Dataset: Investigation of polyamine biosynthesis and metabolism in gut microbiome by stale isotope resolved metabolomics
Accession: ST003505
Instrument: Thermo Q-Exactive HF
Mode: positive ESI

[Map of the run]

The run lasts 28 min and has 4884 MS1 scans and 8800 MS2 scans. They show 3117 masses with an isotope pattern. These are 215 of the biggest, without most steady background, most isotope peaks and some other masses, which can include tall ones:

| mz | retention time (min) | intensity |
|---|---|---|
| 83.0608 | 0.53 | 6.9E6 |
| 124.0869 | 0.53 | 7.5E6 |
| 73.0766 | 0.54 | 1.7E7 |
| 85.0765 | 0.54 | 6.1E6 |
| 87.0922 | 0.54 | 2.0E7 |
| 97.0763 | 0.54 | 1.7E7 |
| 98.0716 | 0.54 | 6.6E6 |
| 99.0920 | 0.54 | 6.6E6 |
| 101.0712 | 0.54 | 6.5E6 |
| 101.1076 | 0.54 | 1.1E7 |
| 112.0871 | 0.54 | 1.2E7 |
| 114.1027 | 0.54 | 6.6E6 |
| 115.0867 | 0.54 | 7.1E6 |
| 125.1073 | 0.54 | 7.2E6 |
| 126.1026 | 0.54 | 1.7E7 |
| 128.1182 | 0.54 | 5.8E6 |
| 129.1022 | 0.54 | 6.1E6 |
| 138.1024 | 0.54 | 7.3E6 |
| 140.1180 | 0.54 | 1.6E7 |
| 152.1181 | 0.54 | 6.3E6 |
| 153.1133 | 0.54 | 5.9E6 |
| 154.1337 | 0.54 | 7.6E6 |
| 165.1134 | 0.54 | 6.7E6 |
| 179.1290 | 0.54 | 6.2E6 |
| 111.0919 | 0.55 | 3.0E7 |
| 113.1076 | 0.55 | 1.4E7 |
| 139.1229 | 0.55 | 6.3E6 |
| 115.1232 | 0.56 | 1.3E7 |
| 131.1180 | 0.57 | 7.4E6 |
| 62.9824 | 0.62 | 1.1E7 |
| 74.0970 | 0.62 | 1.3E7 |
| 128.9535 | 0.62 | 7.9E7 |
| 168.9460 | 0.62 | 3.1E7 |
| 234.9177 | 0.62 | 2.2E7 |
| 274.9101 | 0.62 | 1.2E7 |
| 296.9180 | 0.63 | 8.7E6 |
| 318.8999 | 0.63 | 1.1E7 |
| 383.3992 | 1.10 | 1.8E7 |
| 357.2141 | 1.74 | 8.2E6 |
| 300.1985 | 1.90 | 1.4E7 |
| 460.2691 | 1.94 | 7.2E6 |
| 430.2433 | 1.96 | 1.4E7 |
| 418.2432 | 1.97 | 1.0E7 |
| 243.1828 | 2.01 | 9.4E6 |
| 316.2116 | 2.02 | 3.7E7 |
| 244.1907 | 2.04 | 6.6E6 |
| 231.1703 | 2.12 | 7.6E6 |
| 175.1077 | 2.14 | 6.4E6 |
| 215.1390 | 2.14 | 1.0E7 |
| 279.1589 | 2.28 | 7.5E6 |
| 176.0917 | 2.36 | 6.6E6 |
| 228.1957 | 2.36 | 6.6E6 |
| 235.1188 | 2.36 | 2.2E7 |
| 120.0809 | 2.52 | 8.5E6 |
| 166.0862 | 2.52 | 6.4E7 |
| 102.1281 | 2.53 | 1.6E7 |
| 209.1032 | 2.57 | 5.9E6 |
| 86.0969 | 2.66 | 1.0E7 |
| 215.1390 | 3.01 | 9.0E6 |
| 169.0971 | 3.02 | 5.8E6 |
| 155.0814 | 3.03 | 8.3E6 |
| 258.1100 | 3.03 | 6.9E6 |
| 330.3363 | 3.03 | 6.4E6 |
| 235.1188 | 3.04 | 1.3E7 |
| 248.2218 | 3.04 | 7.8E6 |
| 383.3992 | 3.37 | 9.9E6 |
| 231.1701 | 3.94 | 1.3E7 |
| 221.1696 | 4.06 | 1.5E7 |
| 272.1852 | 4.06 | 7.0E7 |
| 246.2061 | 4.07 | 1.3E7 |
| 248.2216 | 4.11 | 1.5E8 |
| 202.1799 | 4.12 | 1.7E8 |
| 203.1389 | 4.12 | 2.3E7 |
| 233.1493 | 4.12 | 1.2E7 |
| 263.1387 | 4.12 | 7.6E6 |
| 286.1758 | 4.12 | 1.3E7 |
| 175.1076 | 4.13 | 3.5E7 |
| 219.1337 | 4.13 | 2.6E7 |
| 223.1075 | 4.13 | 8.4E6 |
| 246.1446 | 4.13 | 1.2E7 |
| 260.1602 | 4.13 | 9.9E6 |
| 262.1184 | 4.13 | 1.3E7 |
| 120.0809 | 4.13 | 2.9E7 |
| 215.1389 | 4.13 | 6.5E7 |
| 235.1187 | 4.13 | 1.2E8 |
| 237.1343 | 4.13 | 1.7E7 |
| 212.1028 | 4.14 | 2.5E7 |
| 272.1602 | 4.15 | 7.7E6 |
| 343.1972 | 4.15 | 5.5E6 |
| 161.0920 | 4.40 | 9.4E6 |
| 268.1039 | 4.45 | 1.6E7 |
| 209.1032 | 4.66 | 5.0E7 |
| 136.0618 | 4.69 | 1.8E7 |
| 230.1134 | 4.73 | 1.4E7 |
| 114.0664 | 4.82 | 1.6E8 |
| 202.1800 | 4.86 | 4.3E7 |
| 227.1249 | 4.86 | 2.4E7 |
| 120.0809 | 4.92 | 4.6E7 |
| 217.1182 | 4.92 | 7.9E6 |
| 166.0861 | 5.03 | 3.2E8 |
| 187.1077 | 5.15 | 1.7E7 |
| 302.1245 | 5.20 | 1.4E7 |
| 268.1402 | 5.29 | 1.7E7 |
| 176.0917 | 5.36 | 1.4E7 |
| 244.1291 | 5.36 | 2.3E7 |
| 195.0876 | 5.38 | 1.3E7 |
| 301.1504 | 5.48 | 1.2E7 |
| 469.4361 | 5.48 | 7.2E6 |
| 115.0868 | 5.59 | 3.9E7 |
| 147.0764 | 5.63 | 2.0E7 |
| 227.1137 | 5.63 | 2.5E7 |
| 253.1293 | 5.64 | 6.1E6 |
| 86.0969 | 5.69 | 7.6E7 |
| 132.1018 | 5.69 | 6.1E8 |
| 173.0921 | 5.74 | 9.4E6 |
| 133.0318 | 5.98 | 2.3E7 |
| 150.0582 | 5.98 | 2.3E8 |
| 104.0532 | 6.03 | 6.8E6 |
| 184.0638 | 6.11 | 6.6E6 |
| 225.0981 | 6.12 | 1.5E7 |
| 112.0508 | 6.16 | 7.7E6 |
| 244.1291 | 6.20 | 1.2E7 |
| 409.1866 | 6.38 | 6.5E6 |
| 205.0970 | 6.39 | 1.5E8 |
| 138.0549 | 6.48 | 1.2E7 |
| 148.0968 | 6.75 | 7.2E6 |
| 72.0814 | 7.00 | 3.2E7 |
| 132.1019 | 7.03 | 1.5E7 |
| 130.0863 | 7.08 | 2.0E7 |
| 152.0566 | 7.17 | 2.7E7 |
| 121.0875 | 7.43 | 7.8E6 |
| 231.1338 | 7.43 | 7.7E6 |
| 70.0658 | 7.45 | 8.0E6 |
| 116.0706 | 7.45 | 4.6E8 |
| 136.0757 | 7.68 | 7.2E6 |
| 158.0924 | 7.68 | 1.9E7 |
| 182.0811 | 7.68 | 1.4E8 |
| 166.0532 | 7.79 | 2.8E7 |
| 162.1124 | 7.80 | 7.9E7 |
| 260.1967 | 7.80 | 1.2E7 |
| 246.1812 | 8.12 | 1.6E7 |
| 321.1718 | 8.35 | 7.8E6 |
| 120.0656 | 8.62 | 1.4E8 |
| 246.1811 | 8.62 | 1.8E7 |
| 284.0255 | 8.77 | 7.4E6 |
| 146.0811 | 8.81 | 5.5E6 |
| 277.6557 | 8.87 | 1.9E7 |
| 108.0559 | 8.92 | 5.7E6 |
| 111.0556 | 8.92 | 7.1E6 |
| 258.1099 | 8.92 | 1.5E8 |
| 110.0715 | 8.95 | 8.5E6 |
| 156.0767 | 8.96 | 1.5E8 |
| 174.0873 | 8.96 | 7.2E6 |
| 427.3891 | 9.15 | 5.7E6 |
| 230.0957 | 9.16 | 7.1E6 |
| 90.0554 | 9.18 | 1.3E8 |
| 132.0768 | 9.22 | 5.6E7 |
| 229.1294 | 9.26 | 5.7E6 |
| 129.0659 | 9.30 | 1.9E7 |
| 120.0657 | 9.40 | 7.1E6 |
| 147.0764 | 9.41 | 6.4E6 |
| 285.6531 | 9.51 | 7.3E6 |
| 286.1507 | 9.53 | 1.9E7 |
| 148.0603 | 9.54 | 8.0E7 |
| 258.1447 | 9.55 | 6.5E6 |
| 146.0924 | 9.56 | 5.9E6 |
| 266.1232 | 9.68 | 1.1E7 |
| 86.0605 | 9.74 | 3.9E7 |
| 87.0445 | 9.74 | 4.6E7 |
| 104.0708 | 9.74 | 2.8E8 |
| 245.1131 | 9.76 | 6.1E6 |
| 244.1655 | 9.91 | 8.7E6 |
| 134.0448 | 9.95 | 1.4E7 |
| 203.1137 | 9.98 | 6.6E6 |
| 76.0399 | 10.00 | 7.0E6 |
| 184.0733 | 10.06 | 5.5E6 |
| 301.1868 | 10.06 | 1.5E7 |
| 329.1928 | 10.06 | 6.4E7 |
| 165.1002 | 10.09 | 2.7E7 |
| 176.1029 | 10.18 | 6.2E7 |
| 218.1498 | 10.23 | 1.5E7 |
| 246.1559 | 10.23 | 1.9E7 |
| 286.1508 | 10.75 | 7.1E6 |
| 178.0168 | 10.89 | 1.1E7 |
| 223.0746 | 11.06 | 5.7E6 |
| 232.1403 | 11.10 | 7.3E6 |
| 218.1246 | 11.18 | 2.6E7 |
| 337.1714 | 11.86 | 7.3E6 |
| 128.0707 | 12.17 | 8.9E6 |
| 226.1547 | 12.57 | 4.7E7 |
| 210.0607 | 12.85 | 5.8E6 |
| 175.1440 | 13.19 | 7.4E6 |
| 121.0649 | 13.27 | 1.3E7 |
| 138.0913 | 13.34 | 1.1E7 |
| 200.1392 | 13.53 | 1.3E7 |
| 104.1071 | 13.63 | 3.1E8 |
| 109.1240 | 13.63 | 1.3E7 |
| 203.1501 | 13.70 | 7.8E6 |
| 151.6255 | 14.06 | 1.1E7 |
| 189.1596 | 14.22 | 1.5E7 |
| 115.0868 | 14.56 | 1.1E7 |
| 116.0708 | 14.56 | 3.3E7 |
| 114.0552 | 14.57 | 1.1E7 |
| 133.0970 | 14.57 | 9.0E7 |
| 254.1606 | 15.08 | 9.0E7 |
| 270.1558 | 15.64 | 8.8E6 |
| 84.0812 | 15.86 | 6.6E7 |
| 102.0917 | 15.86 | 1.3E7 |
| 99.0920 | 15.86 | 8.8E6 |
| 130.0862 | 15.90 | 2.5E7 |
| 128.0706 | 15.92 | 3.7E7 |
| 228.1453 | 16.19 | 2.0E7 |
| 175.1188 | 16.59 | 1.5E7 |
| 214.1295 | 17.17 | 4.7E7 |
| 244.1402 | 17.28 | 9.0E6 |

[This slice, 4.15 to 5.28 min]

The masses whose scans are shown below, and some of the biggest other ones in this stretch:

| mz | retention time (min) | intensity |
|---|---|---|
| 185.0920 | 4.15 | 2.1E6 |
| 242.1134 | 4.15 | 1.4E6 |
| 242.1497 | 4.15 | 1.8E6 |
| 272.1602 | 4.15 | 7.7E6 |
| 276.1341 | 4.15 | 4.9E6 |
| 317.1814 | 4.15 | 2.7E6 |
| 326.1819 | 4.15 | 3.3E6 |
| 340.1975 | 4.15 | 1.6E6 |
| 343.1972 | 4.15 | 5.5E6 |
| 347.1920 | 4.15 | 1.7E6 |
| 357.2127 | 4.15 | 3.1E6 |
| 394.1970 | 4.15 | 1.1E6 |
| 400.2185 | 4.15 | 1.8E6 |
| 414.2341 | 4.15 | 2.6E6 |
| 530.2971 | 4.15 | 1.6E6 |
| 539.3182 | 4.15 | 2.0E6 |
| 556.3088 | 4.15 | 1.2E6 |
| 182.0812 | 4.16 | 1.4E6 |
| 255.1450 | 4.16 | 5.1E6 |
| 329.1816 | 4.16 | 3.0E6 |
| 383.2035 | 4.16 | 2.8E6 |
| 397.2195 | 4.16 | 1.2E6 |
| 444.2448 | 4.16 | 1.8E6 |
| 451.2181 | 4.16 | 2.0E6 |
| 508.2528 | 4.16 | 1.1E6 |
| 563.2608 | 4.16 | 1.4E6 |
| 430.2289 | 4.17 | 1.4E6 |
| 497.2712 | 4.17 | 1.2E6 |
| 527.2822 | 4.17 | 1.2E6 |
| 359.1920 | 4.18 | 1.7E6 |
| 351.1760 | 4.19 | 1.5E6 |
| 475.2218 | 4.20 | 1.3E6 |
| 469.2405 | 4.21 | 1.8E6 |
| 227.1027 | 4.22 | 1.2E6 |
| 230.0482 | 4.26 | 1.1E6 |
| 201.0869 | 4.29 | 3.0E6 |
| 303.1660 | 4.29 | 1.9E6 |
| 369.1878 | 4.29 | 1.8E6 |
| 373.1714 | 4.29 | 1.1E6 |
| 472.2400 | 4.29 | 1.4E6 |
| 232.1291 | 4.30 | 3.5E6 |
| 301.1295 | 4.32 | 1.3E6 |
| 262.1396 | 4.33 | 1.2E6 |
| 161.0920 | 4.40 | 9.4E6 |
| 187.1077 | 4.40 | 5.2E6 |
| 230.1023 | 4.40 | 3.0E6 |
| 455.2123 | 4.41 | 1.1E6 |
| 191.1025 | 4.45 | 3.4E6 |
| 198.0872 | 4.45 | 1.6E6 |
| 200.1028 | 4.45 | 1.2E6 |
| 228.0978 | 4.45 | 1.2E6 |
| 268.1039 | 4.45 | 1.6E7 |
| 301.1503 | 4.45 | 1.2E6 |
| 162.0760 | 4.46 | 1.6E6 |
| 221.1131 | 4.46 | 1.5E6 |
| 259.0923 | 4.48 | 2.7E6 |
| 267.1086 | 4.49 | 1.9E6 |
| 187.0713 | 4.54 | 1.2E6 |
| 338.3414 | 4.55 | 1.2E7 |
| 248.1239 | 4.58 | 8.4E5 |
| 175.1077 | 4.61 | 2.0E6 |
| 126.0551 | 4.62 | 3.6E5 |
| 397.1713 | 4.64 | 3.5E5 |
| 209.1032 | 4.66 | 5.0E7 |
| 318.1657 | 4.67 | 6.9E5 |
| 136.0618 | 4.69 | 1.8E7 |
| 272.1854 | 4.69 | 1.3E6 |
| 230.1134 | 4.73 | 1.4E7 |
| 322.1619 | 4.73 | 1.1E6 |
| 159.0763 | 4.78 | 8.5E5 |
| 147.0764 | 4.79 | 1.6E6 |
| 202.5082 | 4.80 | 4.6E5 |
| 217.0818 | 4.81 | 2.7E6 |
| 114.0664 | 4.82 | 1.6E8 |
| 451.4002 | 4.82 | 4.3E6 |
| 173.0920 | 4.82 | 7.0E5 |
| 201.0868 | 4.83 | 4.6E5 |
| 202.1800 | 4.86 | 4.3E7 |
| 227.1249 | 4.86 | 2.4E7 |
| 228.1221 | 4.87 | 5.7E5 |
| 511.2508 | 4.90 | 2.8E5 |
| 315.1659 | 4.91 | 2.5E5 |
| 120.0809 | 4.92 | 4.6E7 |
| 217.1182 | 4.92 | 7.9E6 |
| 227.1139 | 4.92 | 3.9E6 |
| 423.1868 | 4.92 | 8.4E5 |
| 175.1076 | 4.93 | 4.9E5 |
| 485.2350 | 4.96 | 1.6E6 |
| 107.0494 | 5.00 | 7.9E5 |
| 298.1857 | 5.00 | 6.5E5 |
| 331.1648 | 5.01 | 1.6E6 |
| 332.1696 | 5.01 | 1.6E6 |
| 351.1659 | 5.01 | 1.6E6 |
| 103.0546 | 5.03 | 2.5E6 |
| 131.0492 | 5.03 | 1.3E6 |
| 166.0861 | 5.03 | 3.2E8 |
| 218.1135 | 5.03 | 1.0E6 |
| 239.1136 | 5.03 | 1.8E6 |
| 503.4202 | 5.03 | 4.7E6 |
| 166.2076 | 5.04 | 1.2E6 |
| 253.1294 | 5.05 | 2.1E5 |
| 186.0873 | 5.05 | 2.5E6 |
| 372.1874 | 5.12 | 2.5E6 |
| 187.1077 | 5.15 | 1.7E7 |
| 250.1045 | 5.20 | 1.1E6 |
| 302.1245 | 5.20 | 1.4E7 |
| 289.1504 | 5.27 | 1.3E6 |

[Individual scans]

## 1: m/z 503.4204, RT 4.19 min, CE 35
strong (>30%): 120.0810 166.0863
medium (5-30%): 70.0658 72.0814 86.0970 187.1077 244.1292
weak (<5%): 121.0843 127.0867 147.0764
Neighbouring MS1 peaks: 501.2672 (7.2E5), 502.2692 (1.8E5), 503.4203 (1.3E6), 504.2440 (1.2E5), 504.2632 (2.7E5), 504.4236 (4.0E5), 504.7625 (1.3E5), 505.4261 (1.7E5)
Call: Likely formula C31H51NO3 ([M+NH4]+, ion C31H55N2O3+). Class: Carboxylic acids and derivatives.

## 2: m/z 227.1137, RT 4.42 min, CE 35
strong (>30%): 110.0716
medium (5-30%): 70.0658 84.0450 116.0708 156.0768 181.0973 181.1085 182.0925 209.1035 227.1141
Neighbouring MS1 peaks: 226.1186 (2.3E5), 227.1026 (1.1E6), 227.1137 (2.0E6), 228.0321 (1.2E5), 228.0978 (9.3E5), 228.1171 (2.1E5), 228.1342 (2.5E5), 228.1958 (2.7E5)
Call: Likely formula C9H14N4O3 ([M+H]+, ion C9H15N4O3+). Class: Carboxylic acids and derivatives.
Candidates for C9H14N4O3 [M+H]+, with the chance of each:
- Alanylhistidine, CC(N)C(=O)NC(Cc1cnc[nH]1)C(=O)O (0.26)
- CC(NC(=O)C(N)Cc1cnc[nH]1)C(=O)O (0.04)
- Carnosine, NCCC(=O)NC(Cc1cnc[nH]1)C(=O)O (0.03)
- something else (0.67)

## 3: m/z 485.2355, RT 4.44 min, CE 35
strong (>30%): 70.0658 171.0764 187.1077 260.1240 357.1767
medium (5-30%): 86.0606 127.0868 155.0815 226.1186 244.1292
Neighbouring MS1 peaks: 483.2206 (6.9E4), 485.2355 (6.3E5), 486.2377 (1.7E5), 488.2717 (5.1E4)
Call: Fragment formulas: 357.1767 C15H25N4O6+, 260.1240 C10H18N3O5+, 187.1077 C8H15N2O3+, 171.0764 C7H11N2O3+, 155.0815 C7H11N2O2+, 70.0658 C4H8N+. Likely formula C20H32N6O8 ([M+H]+, ion C20H33N6O8+). Class: Polypeptides.

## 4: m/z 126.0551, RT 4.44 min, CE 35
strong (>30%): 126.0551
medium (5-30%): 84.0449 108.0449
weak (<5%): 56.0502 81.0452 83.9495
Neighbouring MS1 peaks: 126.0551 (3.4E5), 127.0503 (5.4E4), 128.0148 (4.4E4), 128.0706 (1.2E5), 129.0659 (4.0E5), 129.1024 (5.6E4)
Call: The ion is C6H8NO2+.
Candidates for C6H7NO2 [M+H]+, with the chance of each:
- 6-methyl-1H-pyridine-2,4-dione, CC1=CC(=O)CC(=O)N1 (0.15)
- something else (0.85)

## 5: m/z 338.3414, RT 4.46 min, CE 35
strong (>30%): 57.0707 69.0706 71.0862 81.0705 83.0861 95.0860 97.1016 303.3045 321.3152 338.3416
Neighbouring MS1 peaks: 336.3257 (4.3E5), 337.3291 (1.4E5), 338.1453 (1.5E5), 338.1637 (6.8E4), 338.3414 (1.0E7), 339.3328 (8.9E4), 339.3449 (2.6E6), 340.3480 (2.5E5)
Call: The ion is C22H44NO+. Class: Fatty Acyls.

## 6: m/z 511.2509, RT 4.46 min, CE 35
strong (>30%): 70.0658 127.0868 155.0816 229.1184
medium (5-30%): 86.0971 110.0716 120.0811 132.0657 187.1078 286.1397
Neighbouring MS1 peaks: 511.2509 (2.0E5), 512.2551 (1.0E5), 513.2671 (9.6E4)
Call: Likely formula C22H34N6O8 ([M+H]+, ion C22H35N6O8+). Class: Polypeptides.
Candidates for C22H34N6O8 [M+H]+, with the chance of each:
- CC(NC(=O)C1CCCN1C(=O)CN)C(=O)NCC(=O)N1CCCC1C(=O)N1CC(O)CC1C(=O)O (in silico) (0.11)
- something else (0.89)

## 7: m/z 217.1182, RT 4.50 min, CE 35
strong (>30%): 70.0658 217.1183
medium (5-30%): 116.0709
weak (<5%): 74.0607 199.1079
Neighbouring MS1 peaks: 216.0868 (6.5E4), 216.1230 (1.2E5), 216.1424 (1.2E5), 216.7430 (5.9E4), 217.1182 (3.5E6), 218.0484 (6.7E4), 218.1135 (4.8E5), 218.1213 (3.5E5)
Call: The ion is C9H17N2O4+. Class: Carboxylic acids and derivatives.

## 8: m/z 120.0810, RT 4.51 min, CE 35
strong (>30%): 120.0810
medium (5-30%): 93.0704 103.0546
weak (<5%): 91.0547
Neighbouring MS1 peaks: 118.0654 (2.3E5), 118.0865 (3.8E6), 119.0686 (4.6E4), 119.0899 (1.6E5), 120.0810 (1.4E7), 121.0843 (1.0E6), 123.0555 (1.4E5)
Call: The ion is C8H10N+. Possibly formed in the source.

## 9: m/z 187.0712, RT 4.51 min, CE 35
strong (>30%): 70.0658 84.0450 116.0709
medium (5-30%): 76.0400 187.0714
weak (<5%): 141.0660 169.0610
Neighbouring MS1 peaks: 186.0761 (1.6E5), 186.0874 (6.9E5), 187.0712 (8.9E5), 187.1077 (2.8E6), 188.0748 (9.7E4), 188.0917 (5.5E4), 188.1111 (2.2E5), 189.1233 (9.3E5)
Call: The ion is C7H11N2O4+.

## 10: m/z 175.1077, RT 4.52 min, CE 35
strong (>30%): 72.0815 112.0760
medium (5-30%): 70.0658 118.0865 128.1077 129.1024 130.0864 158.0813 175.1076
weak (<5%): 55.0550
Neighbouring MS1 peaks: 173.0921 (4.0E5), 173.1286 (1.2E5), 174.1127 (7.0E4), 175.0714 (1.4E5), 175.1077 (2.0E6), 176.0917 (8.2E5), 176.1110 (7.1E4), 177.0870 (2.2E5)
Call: Fragments: 129.1024 C6H13N2O+, 72.0815 C4H10N+. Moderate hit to Gly-Val, CC(C)C(N=C(O)CN)C(=O)O; C7H14N2O3 as [M+H]+. The formula is firmer than the structure. (Organic acids and derivatives / Carboxylic acids and derivatives)

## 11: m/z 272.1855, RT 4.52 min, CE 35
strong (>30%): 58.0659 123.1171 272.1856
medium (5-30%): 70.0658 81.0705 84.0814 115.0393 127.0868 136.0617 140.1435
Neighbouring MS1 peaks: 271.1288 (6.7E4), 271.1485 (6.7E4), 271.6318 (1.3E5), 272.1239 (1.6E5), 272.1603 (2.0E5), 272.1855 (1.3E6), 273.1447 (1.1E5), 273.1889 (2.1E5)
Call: Likely formula C14H25NO4 ([M+H]+, ion C14H26NO4+).
Candidates for C14H25NO4 [M+H]+, with the chance of each:
- CC1(C)CC(OC(=O)CCCC(=O)O)CC(C)(C)N1 (0.41)
- COC(=O)CCC(=O)OC1CC(C)(C)NC(C)(C)C1 (0.22)
- CC(CC(=O)OC1CC(C)(C)NC(C)(C)C1)C(=O)O (0.06)
- something else (0.31)

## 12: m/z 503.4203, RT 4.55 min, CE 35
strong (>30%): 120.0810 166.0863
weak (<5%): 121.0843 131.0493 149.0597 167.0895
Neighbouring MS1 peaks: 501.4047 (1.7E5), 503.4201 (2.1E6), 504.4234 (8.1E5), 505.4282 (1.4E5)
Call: Fragment formulas: 166.0863 C9H12NO2+, 120.0810 C8H10N+. Likely formula C31H51NO3 ([M+NH4]+, ion C31H55N2O3+). Class: Carboxylic acids and derivatives.

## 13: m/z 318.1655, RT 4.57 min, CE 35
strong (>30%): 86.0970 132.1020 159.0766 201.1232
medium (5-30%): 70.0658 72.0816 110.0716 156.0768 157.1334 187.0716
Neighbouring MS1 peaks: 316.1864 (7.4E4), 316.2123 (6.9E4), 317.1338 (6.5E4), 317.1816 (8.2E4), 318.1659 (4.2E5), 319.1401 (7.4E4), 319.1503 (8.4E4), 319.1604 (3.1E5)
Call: Likely formula C13H23N3O6 ([M+H]+, ion C13H24N3O6+).

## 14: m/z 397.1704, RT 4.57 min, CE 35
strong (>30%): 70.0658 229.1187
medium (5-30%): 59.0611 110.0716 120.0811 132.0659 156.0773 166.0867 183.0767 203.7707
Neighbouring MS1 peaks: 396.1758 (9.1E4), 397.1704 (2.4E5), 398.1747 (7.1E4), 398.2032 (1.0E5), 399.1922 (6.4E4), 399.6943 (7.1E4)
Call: Fragments: 229.1187 C10H17N2O4+, 70.0658 C4H8N+. Likely formula C17H24N4O7 ([M+H]+, ion C17H25N4O7+).
Candidates for C17H24N4O7 [M+H]+, with the chance of each:
- O=C1CCC(C(=O)NCC(=O)N2CCCC2C(=O)N2CC(O)CC2C(=O)O)N1 (in silico) (0.20)
- something else (0.80)

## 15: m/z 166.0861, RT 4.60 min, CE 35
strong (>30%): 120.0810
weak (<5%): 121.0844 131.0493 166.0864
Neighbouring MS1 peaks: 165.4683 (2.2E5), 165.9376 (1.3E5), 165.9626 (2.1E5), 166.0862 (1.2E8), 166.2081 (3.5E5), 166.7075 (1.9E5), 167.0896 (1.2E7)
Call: Level 2: Phenylalanine | C9H11NO2 | [M+H]+ | c1ccccc1CC(N)C(=O)O. (Organic acids and derivatives / Carboxylic acids and derivatives)

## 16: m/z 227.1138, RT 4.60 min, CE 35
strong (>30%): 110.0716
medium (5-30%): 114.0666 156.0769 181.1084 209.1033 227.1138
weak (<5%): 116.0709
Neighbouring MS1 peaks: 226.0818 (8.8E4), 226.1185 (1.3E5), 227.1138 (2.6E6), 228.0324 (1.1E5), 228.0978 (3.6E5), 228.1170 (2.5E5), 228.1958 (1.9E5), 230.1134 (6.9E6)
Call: Peaks explained: 156.0769 C6H10N3O2+, 110.0716 C5H8N3+. Likely formula C9H14N4O3 ([M+H]+, ion C9H15N4O3+). Class: Carboxylic acids and derivatives.
Candidates for C9H14N4O3 [M+H]+, with the chance of each:
- Alanylhistidine, CC(N)C(=O)NC(Cc1cnc[nH]1)C(=O)O (0.26)
- CC(NC(=O)C(N)Cc1cnc[nH]1)C(=O)O (0.04)
- Carnosine, NCCC(=O)NC(Cc1cnc[nH]1)C(=O)O (0.03)
- something else (0.67)

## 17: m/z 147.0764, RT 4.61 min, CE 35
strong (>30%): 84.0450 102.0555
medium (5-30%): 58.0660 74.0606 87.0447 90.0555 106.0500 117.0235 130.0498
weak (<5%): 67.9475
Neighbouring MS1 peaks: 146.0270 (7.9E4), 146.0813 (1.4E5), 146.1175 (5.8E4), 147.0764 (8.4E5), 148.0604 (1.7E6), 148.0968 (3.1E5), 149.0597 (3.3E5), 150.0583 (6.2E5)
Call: The ion is C5H11N2O3+. Class: Carboxylic acids and derivatives. Possibly formed in the source.

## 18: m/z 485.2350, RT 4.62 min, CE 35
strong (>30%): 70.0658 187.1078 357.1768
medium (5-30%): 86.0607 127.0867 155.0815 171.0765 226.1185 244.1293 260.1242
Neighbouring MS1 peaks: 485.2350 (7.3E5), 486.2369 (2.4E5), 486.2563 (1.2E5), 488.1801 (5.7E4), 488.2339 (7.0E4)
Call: Fragments: 357.1768 C15H25N4O6+, 187.1078 C8H15N2O3+. Likely formula C20H32N6O8 ([M+H]+, ion C20H33N6O8+). Class: Polypeptides.

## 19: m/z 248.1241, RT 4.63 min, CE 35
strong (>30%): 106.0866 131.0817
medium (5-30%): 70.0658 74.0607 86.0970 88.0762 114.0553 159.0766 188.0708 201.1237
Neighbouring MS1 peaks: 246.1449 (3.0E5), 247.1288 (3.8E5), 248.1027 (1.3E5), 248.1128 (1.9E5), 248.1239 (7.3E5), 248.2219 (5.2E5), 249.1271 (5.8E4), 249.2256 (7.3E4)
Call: Peaks explained: 159.0766 C6H11N2O3+, 131.0817 C5H11N2O2+, 106.0866 C4H12NO2+. Likely formula C9H17N3O5 ([M+H]+, ion C9H18N3O5+).

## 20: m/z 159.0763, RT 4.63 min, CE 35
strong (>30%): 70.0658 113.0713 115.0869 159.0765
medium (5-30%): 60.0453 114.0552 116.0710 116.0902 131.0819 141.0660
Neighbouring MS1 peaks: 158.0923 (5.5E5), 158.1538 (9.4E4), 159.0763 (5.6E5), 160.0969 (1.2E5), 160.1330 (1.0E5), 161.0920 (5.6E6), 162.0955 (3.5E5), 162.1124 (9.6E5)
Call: Neutral losses: CO to 131.0819, CO2 to 115.0869, CH3NO to 114.0552, CH2O2 to 113.0713. Likely formula C6H10N2O3 ([M+H]+, ion C6H11N2O3+). Class: Carboxylic acids and derivatives.
Candidates for C6H10N2O3 [M+H]+, with the chance of each:
- 3-amino-2-oxopiperidine-1-carboxylic acid, NC1CCCN(C(=O)O)C1=O (0.09)
- 2-oxo-1,3-diazepane-4-carboxylic acid, O=C1NCCCC(C(=O)O)N1 (0.05)
- something else (0.86)

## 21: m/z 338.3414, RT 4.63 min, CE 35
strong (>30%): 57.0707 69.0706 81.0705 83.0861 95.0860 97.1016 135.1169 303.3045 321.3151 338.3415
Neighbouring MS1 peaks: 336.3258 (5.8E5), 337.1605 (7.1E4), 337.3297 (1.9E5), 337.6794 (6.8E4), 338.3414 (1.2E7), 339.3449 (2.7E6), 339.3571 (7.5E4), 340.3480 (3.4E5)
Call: Neutral losses: NH3 to 321.3151, H2O + NH3 to 303.3045. Likely formula C22H43NO ([M+H]+, ion C22H44NO+). Class: Fatty Acyls.

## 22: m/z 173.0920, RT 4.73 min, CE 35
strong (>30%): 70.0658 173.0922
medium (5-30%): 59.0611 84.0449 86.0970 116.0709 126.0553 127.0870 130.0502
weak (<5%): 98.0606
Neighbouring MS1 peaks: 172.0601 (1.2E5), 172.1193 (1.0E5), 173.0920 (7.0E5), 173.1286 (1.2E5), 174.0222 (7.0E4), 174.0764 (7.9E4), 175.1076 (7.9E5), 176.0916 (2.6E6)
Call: The ion is C7H13N2O3+. This ion alone may not settle the call.

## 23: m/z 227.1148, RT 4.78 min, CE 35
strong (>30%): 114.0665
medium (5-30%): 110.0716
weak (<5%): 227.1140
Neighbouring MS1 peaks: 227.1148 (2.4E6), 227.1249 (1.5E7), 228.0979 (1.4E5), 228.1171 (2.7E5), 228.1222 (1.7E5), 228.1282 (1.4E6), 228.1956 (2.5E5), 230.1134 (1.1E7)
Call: Likely formula C9H14N4O3 ([M+H]+, ion C9H15N4O3+).

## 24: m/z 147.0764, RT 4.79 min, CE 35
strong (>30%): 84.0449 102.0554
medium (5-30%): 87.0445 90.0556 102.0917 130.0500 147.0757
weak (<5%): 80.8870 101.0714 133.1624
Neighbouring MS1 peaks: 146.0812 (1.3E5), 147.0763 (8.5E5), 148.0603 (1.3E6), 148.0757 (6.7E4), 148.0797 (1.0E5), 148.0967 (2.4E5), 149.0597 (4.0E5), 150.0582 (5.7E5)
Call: Peaks explained: 130.0500 C5H8NO3+, 102.0554 C4H8NO2+, 101.0714 C4H9N2O+, 90.0556 C3H8NO2+, 87.0445 C4H7O2+, 84.0449 C4H6NO+. Likely formula C5H10N2O3 ([M+H]+, ion C5H11N2O3+). Class: Carboxylic acids and derivatives.
Candidates for C5H10N2O3 [M+H]+, with the chance of each:
- Glycyl-Alanine, CC(NC(=O)CN)C(=O)O (0.07)
- Glutamine, NC(=O)CCC(N)C(=O)O (0.05)
- something else (0.88)

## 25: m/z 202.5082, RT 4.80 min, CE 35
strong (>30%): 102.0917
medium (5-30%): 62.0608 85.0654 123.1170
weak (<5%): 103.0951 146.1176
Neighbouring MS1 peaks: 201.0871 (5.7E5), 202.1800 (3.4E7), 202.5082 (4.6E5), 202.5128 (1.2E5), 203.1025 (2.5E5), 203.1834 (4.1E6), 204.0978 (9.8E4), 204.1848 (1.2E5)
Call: No confident formula. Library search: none. The spectrum may be mixed.

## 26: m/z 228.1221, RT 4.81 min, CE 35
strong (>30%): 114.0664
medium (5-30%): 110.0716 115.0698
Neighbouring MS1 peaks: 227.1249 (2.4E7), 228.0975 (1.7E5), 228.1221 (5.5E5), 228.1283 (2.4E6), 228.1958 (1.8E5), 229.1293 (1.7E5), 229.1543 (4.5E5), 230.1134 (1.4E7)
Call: By mass alone: 110.0716 C5H8N3+. No confident formula. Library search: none. The spectrum may be mixed.

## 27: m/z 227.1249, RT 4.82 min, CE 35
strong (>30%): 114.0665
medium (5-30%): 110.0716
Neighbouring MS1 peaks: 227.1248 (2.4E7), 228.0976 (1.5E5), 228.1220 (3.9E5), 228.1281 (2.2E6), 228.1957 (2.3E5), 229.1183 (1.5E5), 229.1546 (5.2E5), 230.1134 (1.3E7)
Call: Fragments: 114.0665 C4H8N3O+, 110.0716 C5H8N3+. The ion is C8H15N6O2+.

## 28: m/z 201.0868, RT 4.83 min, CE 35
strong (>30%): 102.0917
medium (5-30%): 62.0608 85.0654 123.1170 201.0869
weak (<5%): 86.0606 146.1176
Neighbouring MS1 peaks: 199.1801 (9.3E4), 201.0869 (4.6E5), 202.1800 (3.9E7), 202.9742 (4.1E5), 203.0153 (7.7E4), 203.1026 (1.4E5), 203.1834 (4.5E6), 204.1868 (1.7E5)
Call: The ion is C8H13N2O4+. Class: Carboxylic acids and derivatives.

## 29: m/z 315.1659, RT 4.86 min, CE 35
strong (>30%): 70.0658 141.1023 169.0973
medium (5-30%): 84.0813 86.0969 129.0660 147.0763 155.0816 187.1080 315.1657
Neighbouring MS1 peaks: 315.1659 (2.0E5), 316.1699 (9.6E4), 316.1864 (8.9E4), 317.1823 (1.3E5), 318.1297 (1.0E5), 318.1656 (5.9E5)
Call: By mass alone: 169.0973 C8H13N2O2+, 147.0763 C5H11N2O3+, 141.1023 C7H13N2O+, 86.0969 C5H12N+, 70.0658 C4H8N+. Possible markers: 70.0658 (proline immonium). No confident formula. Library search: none.

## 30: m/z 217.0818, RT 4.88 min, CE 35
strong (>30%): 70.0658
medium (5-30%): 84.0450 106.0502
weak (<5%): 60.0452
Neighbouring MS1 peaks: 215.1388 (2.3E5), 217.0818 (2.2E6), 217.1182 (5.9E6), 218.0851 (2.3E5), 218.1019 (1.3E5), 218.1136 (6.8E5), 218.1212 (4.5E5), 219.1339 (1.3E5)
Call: The ion is C8H13N2O5+. Class: Carboxylic acids and derivatives.
Candidates for C8H12N2O5 [M+H]+, with the chance of each:
- O=C1CCC(C(=O)NC(CO)C(=O)O)N1 (0.41)
- something else (0.59)

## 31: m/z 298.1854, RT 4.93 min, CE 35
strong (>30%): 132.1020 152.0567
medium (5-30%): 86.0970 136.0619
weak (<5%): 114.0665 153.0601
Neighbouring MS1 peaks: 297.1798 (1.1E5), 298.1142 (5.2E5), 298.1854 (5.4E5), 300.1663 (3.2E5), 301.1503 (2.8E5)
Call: By mass alone: 132.1020 C6H14NO2+, 86.0970 C5H12N+. Possible markers: 86.0970 (leucine or isoleucine immonium). No confident formula. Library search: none.

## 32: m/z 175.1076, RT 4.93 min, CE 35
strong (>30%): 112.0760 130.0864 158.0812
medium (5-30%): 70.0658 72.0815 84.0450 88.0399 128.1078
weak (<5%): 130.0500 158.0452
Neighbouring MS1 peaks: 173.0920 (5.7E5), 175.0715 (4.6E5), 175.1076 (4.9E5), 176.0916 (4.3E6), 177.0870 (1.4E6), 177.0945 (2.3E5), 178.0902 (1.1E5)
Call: The ion is C7H15N2O3+. Class: Carboxylic acids and derivatives.

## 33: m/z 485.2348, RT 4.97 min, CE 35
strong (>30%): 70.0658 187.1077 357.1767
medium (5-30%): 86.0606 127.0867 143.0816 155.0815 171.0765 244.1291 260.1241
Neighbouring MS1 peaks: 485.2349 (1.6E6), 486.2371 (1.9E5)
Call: Peaks explained: 357.1767 C15H25N4O6+, 187.1077 C8H15N2O3+, 70.0658 C4H8N+. Likely formula C20H32N6O8 ([M+H]+, ion C20H33N6O8+). Class: Polypeptides.

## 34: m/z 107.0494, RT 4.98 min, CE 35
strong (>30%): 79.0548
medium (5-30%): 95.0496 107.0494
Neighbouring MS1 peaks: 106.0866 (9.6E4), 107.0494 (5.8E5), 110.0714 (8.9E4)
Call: Neutral losses: CO to 79.0548. Tentative composition C7H7O+.

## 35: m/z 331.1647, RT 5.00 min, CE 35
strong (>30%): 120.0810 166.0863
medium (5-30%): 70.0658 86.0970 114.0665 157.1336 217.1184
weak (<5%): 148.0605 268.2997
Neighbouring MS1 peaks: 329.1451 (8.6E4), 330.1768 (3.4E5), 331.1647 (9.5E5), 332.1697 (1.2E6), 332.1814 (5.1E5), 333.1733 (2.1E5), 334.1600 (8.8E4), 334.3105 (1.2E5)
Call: This mass peaks at the same time as that of scan 15, and the two masses fit one molecule, C9H11NO2, as [M+H]+ there and [2M+H]+ here. Tentative: Phenylalanine (C9H11NO2, [2M+H]+), NC(Cc1ccccc1)C(=O)O, or a close isomer. Belongs to Organic acids and derivatives > Carboxylic acids and derivatives.

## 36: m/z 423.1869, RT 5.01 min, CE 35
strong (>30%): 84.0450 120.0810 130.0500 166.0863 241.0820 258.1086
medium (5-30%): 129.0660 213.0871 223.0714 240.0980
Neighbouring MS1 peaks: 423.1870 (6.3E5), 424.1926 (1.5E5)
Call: Likely formula C19H26N4O7 ([M+H]+, ion C19H27N4O7+).

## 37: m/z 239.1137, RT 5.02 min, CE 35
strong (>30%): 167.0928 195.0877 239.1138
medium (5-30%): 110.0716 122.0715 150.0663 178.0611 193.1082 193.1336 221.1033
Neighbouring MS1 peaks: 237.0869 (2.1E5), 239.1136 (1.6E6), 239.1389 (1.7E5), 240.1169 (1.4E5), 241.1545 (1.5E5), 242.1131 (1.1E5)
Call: Likely formula C10H14N4O3 ([M+H]+, ion C10H15N4O3+). Class: Carboxylic acids and derivatives.
Candidates for C10H14N4O3 [M+H]+, with the chance of each:
- CC(O)C1NC(=O)C(Cc2cnc[nH]2)NC1=O (in silico) (0.16)
- something else (0.84)

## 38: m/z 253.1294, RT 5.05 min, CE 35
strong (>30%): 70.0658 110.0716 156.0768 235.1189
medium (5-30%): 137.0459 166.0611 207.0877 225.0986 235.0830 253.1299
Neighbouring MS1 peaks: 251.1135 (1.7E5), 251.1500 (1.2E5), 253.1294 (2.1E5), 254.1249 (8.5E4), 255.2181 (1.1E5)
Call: Likely formula C11H16N4O3 ([M+H]+, ion C11H17N4O3+). Class: Carboxylic acids and derivatives.
Candidates for C11H16N4O3 [M+H]+, with the chance of each:
- Pro-His, O=C(O)C(Cc1cnc[nH]1)NC(=O)C1CCCN1 (0.38)
- something else (0.62)

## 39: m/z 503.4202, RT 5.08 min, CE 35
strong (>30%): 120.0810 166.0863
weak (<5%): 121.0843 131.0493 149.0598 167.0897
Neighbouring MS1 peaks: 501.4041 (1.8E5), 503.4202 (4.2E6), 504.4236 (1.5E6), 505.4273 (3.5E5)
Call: Likely formula C31H51NO3 ([M+NH4]+, ion C31H55N2O3+). Class: Carboxylic acids and derivatives.

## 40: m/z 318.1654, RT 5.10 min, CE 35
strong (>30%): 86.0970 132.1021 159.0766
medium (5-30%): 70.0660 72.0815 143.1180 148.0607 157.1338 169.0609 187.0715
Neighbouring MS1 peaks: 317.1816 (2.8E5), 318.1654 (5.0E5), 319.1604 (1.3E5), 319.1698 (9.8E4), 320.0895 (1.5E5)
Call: Likely formula C13H23N3O6 ([M+H]+, ion C13H24N3O6+).

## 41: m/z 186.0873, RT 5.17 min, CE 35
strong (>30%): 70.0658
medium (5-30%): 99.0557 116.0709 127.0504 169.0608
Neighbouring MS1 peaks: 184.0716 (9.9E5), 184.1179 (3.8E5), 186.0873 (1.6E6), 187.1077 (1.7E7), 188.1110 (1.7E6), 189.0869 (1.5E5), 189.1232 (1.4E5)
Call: The ion is C7H12N3O3+.

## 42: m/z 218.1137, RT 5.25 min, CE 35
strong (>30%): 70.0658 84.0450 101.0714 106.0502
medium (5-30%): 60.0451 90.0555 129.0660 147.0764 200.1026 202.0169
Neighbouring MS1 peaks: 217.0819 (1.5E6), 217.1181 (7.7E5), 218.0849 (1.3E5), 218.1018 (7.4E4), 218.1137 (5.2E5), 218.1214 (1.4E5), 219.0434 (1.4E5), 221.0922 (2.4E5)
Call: Likely formula C8H15N3O4 ([M+H]+, ion C8H16N3O4+).

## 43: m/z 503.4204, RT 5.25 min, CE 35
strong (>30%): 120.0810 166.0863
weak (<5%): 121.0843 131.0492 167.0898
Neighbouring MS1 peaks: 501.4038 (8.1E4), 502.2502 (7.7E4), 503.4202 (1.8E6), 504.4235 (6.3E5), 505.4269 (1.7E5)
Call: Likely formula C31H51NO3 ([M+NH4]+, ion C31H55N2O3+). Class: Carboxylic acids and derivatives.

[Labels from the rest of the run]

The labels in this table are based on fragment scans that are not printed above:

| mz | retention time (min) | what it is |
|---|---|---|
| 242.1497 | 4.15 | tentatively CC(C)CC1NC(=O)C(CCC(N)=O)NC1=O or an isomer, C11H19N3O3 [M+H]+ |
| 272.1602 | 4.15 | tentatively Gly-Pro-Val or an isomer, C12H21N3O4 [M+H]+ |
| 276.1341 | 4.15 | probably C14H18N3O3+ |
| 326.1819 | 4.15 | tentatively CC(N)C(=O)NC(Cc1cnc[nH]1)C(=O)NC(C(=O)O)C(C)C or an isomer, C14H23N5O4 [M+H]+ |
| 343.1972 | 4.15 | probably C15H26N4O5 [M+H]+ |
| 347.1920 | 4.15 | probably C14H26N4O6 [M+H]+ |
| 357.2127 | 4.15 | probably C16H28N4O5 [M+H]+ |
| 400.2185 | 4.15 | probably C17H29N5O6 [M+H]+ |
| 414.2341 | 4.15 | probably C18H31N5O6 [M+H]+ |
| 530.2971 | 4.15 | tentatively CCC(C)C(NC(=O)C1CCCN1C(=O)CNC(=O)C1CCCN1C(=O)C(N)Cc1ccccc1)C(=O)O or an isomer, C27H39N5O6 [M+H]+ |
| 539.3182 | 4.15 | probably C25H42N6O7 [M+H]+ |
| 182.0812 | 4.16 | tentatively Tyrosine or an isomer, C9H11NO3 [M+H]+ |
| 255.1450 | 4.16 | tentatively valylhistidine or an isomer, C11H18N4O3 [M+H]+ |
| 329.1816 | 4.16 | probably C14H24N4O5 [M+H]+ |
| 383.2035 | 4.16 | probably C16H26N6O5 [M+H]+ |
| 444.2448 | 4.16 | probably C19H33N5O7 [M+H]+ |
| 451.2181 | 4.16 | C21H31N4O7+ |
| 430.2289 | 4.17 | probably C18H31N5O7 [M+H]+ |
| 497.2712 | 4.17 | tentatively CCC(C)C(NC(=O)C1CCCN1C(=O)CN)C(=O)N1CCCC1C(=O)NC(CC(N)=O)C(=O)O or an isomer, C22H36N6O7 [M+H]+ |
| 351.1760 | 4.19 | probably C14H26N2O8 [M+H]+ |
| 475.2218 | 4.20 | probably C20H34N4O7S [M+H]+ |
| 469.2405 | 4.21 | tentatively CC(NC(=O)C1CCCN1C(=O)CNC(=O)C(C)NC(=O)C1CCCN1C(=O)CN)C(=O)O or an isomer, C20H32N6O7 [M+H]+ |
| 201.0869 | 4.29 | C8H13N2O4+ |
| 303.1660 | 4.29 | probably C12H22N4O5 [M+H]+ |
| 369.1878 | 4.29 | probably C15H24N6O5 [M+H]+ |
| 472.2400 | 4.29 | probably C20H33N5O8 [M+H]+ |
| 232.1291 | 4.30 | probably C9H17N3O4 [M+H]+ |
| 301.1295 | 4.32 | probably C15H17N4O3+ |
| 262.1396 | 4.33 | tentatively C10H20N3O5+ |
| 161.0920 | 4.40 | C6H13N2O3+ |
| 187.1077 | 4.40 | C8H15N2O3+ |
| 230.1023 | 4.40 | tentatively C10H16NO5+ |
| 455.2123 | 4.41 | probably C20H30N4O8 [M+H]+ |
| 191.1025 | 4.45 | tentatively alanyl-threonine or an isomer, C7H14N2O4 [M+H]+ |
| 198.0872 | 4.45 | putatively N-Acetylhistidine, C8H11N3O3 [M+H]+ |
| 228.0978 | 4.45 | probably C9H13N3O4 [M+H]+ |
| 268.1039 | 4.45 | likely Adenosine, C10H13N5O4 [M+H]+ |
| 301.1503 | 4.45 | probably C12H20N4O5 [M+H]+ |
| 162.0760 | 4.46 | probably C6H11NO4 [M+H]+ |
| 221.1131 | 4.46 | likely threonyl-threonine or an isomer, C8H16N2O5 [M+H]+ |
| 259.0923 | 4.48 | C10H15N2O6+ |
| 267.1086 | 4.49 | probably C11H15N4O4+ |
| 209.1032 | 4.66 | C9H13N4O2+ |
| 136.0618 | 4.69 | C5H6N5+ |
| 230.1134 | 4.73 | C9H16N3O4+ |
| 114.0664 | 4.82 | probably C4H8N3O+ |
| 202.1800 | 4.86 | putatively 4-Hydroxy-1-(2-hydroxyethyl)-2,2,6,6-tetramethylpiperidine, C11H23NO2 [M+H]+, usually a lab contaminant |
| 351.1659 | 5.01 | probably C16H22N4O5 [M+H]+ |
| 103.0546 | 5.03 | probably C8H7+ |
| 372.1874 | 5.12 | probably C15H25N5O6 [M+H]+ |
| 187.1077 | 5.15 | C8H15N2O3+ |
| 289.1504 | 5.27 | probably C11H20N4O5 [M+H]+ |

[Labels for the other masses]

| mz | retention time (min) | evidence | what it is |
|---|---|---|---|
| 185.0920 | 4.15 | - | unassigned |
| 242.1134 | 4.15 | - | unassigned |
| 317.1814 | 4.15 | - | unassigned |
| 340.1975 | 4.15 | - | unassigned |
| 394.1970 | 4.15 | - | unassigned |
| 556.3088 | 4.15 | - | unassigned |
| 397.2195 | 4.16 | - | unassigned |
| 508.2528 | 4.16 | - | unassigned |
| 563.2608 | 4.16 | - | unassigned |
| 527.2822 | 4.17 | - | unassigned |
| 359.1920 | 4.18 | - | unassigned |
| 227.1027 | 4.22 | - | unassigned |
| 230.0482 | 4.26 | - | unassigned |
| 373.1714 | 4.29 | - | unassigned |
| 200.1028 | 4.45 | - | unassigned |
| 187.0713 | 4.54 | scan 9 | C7H11N2O4+ |
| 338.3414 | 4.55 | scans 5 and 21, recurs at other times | probably C22H43NO [M+H]+ (perhaps background, or a peak's tail) |
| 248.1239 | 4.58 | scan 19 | probably C9H17N3O5 [M+H]+ |
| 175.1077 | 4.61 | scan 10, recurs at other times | tentatively Gly-Val or an isomer, C7H14N2O3 [M+H]+ (perhaps background, or a peak's tail) |
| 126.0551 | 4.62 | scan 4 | C6H8NO2+ |
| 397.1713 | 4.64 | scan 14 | probably C17H24N4O7 [M+H]+ |
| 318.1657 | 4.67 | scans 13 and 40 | probably C13H23N3O6 [M+H]+ |
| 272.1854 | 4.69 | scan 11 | probably C14H25NO4 [M+H]+ |
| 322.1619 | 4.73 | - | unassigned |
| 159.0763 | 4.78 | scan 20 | probably C6H10N2O3 [M+H]+ |
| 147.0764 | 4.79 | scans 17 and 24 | probably C5H10N2O3 [M+H]+ |
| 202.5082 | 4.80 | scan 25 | unassigned |
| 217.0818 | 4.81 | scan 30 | C8H13N2O5+ |
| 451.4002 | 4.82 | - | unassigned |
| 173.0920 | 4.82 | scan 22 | probably C7H13N2O3+ |
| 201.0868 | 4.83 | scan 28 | C8H13N2O4+ |
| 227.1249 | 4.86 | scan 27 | C8H15N6O2+ |
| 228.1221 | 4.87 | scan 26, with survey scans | probably an isotope peak of 227.1249 |
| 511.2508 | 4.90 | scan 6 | probably C22H34N6O8 [M+H]+ |
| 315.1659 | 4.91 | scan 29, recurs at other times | unassigned (perhaps background, or a peak's tail) |
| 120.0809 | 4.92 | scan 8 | C8H10N+ |
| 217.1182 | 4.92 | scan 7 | C9H17N2O4+ |
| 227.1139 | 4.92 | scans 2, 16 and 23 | probably C9H14N4O3 [M+H]+ |
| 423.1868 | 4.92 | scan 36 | probably C19H26N4O7 [M+H]+ |
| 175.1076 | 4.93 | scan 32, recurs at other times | C7H15N2O3+ (perhaps background, or a peak's tail) |
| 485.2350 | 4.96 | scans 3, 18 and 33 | probably C20H32N6O8 [M+H]+ |
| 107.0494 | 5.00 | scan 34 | tentatively C7H7O+ |
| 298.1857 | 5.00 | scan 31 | unassigned |
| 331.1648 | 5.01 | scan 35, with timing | probably [2M+H]+ of the molecule that gives 166.0861 (putatively Phenylalanine) |
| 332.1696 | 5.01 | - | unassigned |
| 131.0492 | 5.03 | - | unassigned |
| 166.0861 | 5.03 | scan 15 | putatively Phenylalanine, C9H11NO2 [M+H]+ |
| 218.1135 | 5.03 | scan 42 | probably C8H15N3O4 [M+H]+ |
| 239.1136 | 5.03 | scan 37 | probably C10H14N4O3 [M+H]+ |
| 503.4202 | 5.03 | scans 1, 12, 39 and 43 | probably C31H51NO3 [M+NH4]+ |
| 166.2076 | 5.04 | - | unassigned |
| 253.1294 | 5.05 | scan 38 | probably C11H16N4O3 [M+H]+ |
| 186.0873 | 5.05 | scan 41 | C7H12N3O3+ |
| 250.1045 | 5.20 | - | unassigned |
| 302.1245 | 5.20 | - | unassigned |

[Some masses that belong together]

- At 5.03 min, 2 masses probably come from one molecule, putatively Phenylalanine (C9H11NO2): 166.0861 [M+H]+ and 331.1648 [2M+H]+.